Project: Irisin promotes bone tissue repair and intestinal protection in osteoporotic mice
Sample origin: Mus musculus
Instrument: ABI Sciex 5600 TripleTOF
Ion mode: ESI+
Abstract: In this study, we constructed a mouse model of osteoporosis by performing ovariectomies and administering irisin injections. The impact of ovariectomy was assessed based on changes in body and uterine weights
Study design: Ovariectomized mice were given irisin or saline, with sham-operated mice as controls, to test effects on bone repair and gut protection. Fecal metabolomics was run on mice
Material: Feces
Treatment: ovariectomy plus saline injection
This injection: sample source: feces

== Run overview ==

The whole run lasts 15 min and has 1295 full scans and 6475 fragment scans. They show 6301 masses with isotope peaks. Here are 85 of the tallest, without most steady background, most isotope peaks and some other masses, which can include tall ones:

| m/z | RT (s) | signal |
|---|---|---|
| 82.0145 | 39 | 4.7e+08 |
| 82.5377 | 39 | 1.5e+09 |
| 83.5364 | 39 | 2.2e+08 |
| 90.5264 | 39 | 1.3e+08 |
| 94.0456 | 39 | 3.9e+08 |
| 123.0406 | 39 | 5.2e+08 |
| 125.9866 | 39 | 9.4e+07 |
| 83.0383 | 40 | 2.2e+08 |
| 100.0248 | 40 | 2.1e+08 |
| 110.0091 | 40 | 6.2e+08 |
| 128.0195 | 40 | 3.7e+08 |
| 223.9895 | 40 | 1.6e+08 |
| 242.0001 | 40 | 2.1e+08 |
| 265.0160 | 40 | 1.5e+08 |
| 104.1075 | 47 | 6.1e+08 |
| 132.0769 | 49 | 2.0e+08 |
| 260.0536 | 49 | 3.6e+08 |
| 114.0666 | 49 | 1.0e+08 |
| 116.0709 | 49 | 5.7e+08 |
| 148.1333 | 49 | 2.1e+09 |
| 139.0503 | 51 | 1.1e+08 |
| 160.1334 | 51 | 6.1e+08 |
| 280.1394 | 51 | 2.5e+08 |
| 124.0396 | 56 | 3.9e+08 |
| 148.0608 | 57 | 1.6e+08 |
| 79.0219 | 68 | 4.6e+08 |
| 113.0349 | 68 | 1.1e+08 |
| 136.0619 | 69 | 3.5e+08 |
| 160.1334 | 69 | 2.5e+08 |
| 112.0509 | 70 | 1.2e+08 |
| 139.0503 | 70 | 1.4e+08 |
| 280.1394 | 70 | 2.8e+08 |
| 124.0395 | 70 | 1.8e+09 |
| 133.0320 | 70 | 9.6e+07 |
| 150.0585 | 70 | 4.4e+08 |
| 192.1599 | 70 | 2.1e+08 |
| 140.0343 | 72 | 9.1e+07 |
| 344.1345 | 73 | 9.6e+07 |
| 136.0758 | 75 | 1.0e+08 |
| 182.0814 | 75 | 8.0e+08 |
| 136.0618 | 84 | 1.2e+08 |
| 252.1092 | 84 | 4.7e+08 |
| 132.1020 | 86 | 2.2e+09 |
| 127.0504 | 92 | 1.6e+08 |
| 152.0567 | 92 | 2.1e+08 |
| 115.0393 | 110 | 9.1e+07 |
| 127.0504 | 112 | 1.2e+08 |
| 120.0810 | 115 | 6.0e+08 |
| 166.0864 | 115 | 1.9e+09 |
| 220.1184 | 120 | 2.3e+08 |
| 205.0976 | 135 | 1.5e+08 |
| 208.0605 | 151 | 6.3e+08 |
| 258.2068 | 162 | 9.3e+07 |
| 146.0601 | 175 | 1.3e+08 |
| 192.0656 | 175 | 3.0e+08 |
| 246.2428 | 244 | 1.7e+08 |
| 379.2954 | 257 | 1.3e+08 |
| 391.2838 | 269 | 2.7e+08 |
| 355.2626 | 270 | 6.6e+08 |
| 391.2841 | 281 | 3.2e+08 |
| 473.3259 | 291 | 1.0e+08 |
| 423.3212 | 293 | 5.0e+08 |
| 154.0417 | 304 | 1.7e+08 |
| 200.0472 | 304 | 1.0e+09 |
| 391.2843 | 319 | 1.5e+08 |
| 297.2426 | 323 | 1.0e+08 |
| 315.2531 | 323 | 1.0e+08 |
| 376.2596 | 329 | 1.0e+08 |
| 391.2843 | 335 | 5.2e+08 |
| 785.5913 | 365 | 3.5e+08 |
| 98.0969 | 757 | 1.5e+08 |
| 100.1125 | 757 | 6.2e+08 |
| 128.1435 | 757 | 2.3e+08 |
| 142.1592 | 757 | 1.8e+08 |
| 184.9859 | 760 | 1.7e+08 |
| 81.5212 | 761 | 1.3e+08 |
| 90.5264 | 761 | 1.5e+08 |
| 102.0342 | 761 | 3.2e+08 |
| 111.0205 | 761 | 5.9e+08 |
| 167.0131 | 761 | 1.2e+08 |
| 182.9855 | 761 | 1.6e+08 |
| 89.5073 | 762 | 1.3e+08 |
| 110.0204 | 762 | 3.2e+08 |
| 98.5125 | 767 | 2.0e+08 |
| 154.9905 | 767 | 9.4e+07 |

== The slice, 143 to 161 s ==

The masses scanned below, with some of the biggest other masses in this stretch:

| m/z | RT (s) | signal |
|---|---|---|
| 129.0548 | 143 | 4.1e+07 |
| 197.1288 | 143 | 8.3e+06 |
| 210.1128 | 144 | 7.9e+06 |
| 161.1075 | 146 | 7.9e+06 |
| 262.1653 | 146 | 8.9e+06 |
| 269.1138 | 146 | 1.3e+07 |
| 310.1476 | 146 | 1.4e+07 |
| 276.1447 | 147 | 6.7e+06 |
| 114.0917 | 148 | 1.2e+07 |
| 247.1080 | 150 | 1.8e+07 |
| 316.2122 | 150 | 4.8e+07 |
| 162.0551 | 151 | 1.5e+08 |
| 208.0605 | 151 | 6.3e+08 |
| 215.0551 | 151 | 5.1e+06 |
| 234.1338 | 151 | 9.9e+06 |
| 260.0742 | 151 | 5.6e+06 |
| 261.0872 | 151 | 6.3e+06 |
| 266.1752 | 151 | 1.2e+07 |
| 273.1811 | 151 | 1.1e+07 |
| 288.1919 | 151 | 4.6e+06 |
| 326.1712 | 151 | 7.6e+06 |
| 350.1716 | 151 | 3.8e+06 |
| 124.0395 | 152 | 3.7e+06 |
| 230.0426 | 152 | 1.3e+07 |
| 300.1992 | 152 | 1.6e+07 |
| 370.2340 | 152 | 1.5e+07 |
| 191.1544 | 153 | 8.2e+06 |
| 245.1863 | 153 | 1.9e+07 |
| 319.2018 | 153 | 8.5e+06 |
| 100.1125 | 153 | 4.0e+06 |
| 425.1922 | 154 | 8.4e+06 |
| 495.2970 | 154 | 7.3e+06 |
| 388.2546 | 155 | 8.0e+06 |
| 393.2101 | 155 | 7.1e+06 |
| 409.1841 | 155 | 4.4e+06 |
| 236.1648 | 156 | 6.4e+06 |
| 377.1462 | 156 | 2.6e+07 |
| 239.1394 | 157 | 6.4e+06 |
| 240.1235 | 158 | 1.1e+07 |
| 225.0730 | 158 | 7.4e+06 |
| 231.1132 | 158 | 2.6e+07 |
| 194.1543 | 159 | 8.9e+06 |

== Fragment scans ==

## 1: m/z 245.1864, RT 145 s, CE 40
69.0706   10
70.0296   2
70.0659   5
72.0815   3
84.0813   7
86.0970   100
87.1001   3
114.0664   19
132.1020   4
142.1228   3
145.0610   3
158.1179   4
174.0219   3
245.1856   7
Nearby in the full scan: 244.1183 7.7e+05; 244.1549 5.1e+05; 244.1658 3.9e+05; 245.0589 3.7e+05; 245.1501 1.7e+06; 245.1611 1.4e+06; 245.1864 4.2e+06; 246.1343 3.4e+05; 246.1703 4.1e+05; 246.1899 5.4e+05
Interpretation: C12H25N2O3+; most likely C12H24N2O3 as [M+H]+. No structure assigned. Likely class: Carboxylic acids and derivatives.
Peak assignments:
- m/z 69.0706 C5H9+
- m/z 70.0659 C4H8N+
- m/z 84.0813 C5H10N+
- m/z 86.0970 C5H12N+
- m/z 132.1020 C6H14NO2+
- m/z 245.1856 precursor

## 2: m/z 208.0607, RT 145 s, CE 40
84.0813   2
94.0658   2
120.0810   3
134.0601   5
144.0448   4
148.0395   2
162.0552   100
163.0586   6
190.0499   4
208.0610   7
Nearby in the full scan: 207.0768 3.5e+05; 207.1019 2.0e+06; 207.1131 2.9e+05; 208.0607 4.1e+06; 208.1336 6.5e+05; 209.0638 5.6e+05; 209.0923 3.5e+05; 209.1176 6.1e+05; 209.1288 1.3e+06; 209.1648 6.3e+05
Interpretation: C10H10NO4+; most likely C10H9NO4 as [M+H]+. No structure assigned.
Peak assignments:
- m/z 134.0601 C8H8NO+
- m/z 162.0552 C9H8NO2+
- m/z 190.0499 C10H8NO3+
- m/z 208.0610 precursor

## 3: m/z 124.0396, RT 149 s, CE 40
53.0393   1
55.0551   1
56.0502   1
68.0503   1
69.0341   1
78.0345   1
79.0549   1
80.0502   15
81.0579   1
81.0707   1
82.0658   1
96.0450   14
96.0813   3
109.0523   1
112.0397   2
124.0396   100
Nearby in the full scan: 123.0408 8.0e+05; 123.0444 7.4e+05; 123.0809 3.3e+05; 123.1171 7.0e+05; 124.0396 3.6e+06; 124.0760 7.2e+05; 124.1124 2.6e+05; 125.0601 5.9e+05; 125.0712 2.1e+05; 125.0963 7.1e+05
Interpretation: Level 3: C6H5NO2 | [M+H]+ | nicotinic acid or isomer | O=C(O)c1cccnc1 Alternative with the same formula: Isonicotinic acid (O=C(O)c1ccncc1). Belongs to Organoheterocyclic compounds > Pyridines and derivatives.
Peak assignments:
- m/z 53.0393 C4H5+
- m/z 68.0503 C4H6N+
- m/z 78.0345 C5H4N+
- m/z 80.0502 C5H6N+
- m/z 96.0450 C5H6NO+
- m/z 124.0396 precursor

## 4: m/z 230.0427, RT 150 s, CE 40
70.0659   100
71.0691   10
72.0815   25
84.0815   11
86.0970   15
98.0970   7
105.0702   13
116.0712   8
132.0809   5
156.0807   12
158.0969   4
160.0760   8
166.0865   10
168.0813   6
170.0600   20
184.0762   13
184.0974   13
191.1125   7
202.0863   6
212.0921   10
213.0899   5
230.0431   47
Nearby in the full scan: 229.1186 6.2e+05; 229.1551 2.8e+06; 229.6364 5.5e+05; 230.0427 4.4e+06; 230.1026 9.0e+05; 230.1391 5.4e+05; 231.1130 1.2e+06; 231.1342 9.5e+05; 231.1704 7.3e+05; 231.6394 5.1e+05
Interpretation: Elutes with scan 2, and the two masses fit one molecule, C10H9NO4, as [M+H]+ there and [M+Na]+ here. That would make the ion C10H9NNaO4+.

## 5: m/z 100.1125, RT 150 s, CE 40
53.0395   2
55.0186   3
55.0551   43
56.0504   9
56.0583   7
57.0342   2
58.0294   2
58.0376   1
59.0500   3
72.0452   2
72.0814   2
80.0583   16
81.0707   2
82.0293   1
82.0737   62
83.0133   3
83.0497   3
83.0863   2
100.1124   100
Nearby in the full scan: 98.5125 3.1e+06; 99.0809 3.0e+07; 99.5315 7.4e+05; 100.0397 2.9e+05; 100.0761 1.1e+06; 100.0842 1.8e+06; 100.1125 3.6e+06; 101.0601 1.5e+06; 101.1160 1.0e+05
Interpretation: Tentative composition C6H14N+. This spectrum alone may not be enough to confirm it. The spectrum may be mixed.

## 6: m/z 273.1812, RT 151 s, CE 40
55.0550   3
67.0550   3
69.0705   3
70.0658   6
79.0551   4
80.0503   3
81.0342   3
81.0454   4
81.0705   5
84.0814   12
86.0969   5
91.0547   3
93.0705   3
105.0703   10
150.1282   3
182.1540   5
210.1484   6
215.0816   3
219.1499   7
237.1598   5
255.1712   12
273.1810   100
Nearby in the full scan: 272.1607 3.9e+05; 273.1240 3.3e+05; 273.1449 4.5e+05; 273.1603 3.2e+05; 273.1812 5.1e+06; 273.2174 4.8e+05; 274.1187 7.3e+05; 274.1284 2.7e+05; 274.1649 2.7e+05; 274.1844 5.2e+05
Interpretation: Tentative composition C13H25N2O4+. This spectrum alone may not be enough to confirm it.
Peak assignments:
- m/z 55.0550 C4H7+
- m/z 67.0550 C5H7+
- m/z 69.0705 C5H9+
- m/z 70.0658 C4H8N+
- m/z 79.0551 C6H7+
- m/z 80.0503 C5H6N+
- m/z 81.0342 C5H5O+
- m/z 81.0454 C4H5N2+
- m/z 81.0705 C6H9+
- m/z 84.0814 C5H10N+
- m/z 86.0969 C5H12N+
- m/z 91.0547 C7H7+
- m/z 93.0705 C7H9+
- m/z 105.0703 C8H9+
- m/z 150.1282 C10H16N+
- m/z 182.1540 C11H20NO+
- m/z 219.1499 C13H19N2O+
- m/z 237.1598 C13H21N2O2+
- m/z 255.1712 C13H23N2O3+
- m/z 273.1810 precursor

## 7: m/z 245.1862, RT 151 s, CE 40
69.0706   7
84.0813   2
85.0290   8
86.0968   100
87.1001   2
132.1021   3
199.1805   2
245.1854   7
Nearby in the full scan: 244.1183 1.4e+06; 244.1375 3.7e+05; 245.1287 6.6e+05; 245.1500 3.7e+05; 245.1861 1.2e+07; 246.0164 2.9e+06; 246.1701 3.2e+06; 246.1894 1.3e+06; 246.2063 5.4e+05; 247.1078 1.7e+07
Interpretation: [M+H]+ of Leucylleucine (C12H24N2O3); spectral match. CC(C)CC(N)C(=O)NC(CC(C)C)C(=O)O Alternative with the same formula: H-Leu-Ile-OH (CCC(C)C(NC(=O)C(N)CC(C)C)C(=O)O).
Peak assignments:
- m/z 84.0813 C5H10N+
- m/z 86.0968 C5H12N+
- m/z 132.1021 C6H14NO2+
- m/z 199.1805 C11H23N2O+
- m/z 245.1854 precursor

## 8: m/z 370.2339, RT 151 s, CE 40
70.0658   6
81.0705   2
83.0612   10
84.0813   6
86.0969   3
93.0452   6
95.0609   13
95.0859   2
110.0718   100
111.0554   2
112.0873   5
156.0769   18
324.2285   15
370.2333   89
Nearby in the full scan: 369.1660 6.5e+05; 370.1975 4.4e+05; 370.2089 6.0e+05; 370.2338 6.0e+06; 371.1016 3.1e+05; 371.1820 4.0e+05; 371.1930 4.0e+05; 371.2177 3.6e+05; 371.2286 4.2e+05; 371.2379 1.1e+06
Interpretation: Tentative composition C18H32N3O5+. Likely class: Carboxylic acids and derivatives.
Peak assignments:
- m/z 70.0658 C4H8N+
- m/z 83.0612 C4H7N2+
- m/z 84.0813 C5H10N+
- m/z 93.0452 C5H5N2+
- m/z 95.0609 C5H7N2+
- m/z 110.0718 C5H8N3+
- m/z 112.0873 C5H10N3+
- m/z 156.0769 C6H10N3O2+
- m/z 324.2285 C17H30N3O3+
- m/z 370.2333 precursor

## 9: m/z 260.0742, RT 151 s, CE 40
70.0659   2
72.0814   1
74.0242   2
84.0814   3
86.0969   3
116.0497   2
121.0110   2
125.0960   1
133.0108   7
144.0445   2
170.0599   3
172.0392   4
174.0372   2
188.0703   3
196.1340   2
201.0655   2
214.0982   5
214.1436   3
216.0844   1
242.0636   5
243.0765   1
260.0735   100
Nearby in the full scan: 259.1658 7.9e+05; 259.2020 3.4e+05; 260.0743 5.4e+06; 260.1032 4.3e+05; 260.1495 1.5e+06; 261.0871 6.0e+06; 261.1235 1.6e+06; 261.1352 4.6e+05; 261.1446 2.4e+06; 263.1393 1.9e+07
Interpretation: Losses from the precursor: H2O to 242.0636, CO2 to 216.0844. Fragments with one fitting formula: 116.0497 C8H6N+, 74.0242 C2H4NO2+, 72.0814 C4H10N+, 70.0659 C4H8N+. Possible markers: 70.0659 (proline immonium).

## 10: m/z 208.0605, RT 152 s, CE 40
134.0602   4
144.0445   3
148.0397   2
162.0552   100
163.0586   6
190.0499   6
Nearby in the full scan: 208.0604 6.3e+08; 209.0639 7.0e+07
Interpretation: C10H10NO4+; most likely C10H9NO4 as [M+H]+. No structure assigned.
Peak assignments:
- m/z 134.0602 C8H8NO+
- m/z 162.0552 C9H8NO2+
- m/z 190.0499 C10H8NO3+
Chance of each structure for C10H9NO4 [M+H]+:
- 2-(6-hydroxy-2-oxo-1,3-dihydroindol-3-yl)acetic acid, O=C(O)CC1C(=O)Nc2cc(O)ccc21 (8%)
- 2-(7-hydroxy-2-oxo-1,3-dihydroindol-3-yl)acetic acid, O=C(O)CC1C(=O)Nc2c(O)cccc21 (7%)
- 2-(5-hydroxy-2-oxo-1,3-dihydroindol-3-yl)acetic acid, O=C(O)CC1C(=O)Nc2ccc(O)cc21 (in silico) (5%)
- none of these (80%)

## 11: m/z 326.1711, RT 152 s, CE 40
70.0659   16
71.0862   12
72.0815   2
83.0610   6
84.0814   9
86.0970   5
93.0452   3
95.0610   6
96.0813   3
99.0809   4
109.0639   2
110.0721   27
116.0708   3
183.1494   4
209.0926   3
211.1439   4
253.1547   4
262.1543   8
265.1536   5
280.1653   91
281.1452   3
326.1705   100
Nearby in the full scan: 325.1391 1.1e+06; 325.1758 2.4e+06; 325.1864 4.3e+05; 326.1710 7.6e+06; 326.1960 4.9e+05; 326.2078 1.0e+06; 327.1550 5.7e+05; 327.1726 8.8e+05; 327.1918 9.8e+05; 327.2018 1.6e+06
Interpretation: Tentative composition C15H24N3O5+. This ion alone may not settle the call.
Peak assignments:
- m/z 70.0659 C4H8N+
- m/z 71.0862 C5H11+
- m/z 83.0610 C4H7N2+
- m/z 84.0814 C5H10N+
- m/z 86.0970 C5H12N+
- m/z 95.0610 C5H7N2+
- m/z 99.0809 C6H11O+
- m/z 110.0721 C5H8N3+
- m/z 183.1494 C10H19N2O+
- m/z 211.1439 C11H19N2O2+
- m/z 253.1547 C13H21N2O3+
- m/z 280.1653 C14H22N3O3+
- m/z 326.1705 precursor

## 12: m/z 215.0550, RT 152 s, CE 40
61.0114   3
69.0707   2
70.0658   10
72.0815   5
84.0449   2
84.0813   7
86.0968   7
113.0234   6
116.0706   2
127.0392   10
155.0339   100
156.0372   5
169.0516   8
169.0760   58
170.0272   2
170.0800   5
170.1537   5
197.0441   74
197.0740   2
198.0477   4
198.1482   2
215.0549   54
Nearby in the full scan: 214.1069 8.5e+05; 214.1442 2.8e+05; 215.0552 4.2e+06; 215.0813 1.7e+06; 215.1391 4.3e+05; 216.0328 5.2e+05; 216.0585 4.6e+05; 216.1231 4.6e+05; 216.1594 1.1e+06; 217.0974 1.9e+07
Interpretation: Tentative composition C9H11O6+. This spectrum alone may not be enough to confirm it.

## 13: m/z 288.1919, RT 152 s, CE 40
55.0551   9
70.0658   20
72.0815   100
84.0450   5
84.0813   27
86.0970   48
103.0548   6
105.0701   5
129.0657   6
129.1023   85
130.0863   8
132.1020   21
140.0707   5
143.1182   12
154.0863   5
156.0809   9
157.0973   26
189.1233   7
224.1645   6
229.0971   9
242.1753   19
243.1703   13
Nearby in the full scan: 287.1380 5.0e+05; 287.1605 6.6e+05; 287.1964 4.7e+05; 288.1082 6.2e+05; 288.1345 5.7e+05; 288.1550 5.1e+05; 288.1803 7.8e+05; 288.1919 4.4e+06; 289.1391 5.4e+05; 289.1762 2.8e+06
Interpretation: C13H26N3O4+; most likely C13H25N3O4 as [M+H]+. No structure assigned. A better scan would help confirm this.
Peak assignments:
- m/z 55.0551 C4H7+
- m/z 70.0658 C4H8N+
- m/z 72.0815 C4H10N+
- m/z 84.0450 C4H6NO+
- m/z 84.0813 C5H10N+
- m/z 86.0970 C5H12N+
- m/z 103.0548 C8H7+
- m/z 105.0701 C8H9+
- m/z 129.0657 C5H9N2O2+
- m/z 129.1023 C6H13N2O+
- m/z 130.0863 C6H12NO2+
- m/z 132.1020 C6H14NO2+
- m/z 140.0707 C7H10NO2+
- m/z 143.1182 C7H15N2O+
- m/z 154.0863 C8H12NO2+
- m/z 156.0809 C11H10N+
- m/z 157.0973 C7H13N2O2+
- m/z 189.1233 C8H17N2O3+
- m/z 243.1703 C12H23N2O3+
Chance of each structure for C13H25N3O4 [M+H]+:
- Val-Gly-Ile, CCC(C)C(NC(=O)CNC(=O)C(N)C(C)C)C(=O)O (32%)
- Val-Gly-Leu, CC(C)CC(NC(=O)CNC(=O)C(N)C(C)C)C(=O)O (8%)
- none of these (60%)

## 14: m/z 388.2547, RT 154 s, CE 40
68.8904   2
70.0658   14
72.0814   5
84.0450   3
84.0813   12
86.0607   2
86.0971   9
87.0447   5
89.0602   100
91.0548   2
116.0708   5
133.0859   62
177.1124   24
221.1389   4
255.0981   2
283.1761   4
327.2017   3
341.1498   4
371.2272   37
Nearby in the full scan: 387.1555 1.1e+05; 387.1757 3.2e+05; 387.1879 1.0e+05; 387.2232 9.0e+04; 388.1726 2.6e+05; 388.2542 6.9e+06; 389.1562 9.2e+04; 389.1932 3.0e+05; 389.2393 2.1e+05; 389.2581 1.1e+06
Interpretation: Likely Octaethylene glycol, OCCOCCOCCOCCOCCOCCOCCOCCO (C16H34O9, [M+NH4]+). Likely class: Organooxygen compounds.
Peak assignments:
- m/z 87.0447 C4H7O2+
- m/z 89.0602 C4H9O2+ (*CCOCCO)
- m/z 133.0859 C6H13O3+ (*CCOCCOCCO)
- m/z 177.1124 C8H17O4+ (*CCOCCOCCOCCO)
- m/z 283.1761 C12H27O7+ (*OCCOCCOCCOCCOCCOCCO)
- m/z 371.2272 C16H35O9+
Chance of each structure for C16H34O9 [M+NH4]+:
- Octaethylene glycol, OCCOCCOCCOCCOCCOCCOCCOCCO (88%)
- none of these (12%)

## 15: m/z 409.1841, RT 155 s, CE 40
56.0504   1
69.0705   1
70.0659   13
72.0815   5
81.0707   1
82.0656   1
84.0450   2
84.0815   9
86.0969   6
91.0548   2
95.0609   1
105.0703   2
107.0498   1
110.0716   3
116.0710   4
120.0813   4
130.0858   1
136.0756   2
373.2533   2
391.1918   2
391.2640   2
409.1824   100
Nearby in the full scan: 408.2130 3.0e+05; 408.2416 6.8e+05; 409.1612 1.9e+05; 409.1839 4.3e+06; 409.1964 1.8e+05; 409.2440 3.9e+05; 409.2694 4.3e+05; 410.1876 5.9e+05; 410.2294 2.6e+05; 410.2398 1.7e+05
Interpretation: Appears at about the same time as scan 14, and the two masses fit one molecule, C16H34O9, as [M+NH4]+ there and [M+K]+ here. Without that clue: Fragments with one fitting formula: 120.0813 C8H10N+, 116.0710 C5H10NO2+, 110.0716 C5H8N3+, 107.0498 C7H7O+, 105.0703 C8H9+, 95.0609 C5H7N2+, 91.0548 C7H7+, 86.0969 C5H12N+, 84.0815 C5H10N+, 84.0450 C4H6NO+, 82.0656 C5H8N+, 81.0707 C6H9+, 72.0815 C4H10N+, 70.0659 C4H8N+, 69.0705 C5H9+, 56.0504 C3H6N+. Possible markers: 120.0813 (phenylalanine immonium), 110.0716 (histidine immonium), 91.0548 (benzyl or tropylium).

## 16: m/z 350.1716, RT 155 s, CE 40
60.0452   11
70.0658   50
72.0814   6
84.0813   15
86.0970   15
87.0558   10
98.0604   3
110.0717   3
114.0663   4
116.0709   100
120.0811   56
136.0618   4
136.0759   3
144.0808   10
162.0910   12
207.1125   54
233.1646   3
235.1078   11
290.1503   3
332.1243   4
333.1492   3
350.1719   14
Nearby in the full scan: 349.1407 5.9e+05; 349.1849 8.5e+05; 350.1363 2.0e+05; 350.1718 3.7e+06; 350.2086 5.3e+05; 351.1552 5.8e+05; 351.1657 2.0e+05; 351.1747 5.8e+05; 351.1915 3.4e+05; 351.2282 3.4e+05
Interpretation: [M+H]+ of C17H23N3O5; probably Ser-Phe-Pro, NC(CO)C(=O)NC(Cc1ccccc1)C(=O)N1CCCC1C(=O)O or a near isomer. Likely class: Carboxylic acids and derivatives.
Peak assignments:
- m/z 60.0452 C2H6NO+
- m/z 70.0658 C4H8N+
- m/z 72.0814 C4H10N+
- m/z 84.0813 C5H10N+
- m/z 86.0970 C5H12N+
- m/z 87.0558 C3H7N2O+
- m/z 116.0709 C5H10NO2+
- m/z 120.0811 C8H10N+
- m/z 136.0618 C4H10NO4+
- m/z 144.0808 C10H10N+
- m/z 162.0910 C10H12NO+
- m/z 235.1078 C12H15N2O3+
- m/z 350.1719 precursor

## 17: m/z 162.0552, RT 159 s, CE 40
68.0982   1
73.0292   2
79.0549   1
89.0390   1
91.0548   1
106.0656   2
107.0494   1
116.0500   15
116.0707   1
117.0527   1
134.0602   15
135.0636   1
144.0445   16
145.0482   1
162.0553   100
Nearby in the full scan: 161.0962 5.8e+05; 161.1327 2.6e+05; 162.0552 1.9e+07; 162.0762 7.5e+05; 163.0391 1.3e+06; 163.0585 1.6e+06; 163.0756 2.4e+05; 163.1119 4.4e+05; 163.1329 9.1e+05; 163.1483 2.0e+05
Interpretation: This mass peaks at the same time as that of scan 2, whose fragments include this mass, so it may be a piece broken off in the ion source. Going by this scan only: Composition C9H8NO2+; not identified further. Likely class: Quinolines and derivatives. Possibly formed in the source.
Peak assignments:
- m/z 73.0292 C3H5O2+
- m/z 79.0549 C6H7+
- m/z 89.0390 C7H5+
- m/z 91.0548 C7H7+
- m/z 106.0656 C7H8N+
- m/z 107.0494 C7H7O+
- m/z 116.0500 C8H6N+
- m/z 134.0602 C8H8NO+
- m/z 144.0445 C9H6NO+
- m/z 162.0553 precursor

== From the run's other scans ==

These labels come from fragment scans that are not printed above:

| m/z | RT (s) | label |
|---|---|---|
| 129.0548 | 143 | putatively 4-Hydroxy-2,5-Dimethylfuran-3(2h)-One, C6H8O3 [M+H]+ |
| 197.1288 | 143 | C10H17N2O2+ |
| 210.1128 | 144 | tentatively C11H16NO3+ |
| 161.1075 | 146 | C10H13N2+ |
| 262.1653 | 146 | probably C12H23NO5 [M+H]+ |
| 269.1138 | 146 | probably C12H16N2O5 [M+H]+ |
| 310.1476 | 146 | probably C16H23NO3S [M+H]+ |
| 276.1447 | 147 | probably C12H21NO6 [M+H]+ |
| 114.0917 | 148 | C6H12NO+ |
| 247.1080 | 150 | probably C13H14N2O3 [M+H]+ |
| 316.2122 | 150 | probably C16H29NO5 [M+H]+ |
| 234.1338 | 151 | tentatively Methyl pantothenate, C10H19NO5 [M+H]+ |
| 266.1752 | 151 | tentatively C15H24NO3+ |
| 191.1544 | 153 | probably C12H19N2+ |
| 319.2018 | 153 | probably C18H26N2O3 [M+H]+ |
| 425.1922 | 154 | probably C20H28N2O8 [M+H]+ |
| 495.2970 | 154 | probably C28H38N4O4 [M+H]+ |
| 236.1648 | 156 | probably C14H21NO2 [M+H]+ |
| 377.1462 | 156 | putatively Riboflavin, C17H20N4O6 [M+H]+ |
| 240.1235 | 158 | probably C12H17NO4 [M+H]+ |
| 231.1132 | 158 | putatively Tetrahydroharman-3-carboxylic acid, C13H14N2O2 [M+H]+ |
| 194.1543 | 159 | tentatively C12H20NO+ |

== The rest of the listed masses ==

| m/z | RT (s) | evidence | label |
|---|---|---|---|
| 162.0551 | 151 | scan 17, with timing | C9H8NO2+, probably an in-source fragment of the molecule that gives 208.0605 (C10H9NO4) |
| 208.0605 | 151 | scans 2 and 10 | probably C10H9NO4 [M+H]+ |
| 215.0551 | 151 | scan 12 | tentatively C9H11O6+ |
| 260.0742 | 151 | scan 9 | unlabelled |
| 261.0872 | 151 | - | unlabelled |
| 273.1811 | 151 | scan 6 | tentatively C13H25N2O4+ |
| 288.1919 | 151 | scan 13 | probably C13H25N3O4 [M+H]+ |
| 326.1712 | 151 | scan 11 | tentatively C15H24N3O5+ |
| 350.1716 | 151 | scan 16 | likely Ser-Phe-Pro or an isomer, C17H23N3O5 [M+H]+ |
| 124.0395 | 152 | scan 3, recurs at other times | tentatively nicotinic acid or an isomer, C6H5NO2 [M+H]+ (perhaps background, or a peak's tail) |
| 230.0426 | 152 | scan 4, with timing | probably [M+Na]+ of the molecule that gives 208.0605 (C10H9NO4) |
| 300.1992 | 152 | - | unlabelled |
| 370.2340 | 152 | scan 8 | tentatively C18H32N3O5+ |
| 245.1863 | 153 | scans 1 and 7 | putatively Leucylleucine or an isomer, C12H24N2O3 [M+H]+ |
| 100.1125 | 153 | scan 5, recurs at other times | tentatively C6H14N+ (the spectrum may be mixed) (perhaps background, or a peak's tail) |
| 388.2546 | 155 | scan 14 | likely Octaethylene glycol, C16H34O9 [M+NH4]+, usually a lab contaminant |
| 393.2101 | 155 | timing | probably [M+Na]+ of the molecule that gives 388.2546 (likely Octaethylene glycol), usually a lab contaminant |
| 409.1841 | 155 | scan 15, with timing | probably [M+K]+ of the molecule that gives 388.2546 (likely Octaethylene glycol), usually a lab contaminant |
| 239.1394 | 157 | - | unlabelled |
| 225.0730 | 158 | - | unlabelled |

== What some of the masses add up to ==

- At 151 s, 3 masses probably come from one molecule, C10H9NO4: 208.0605 [M+H]+, 230.0426 [M+Na]+ and 162.0551 fragment.
- At 155 s, 3 masses probably come from one molecule, likely Octaethylene glycol (C16H34O9), usually a lab contaminant: 388.2546 [M+NH4]+, 393.2101 [M+Na]+ and 409.1841 [M+K]+.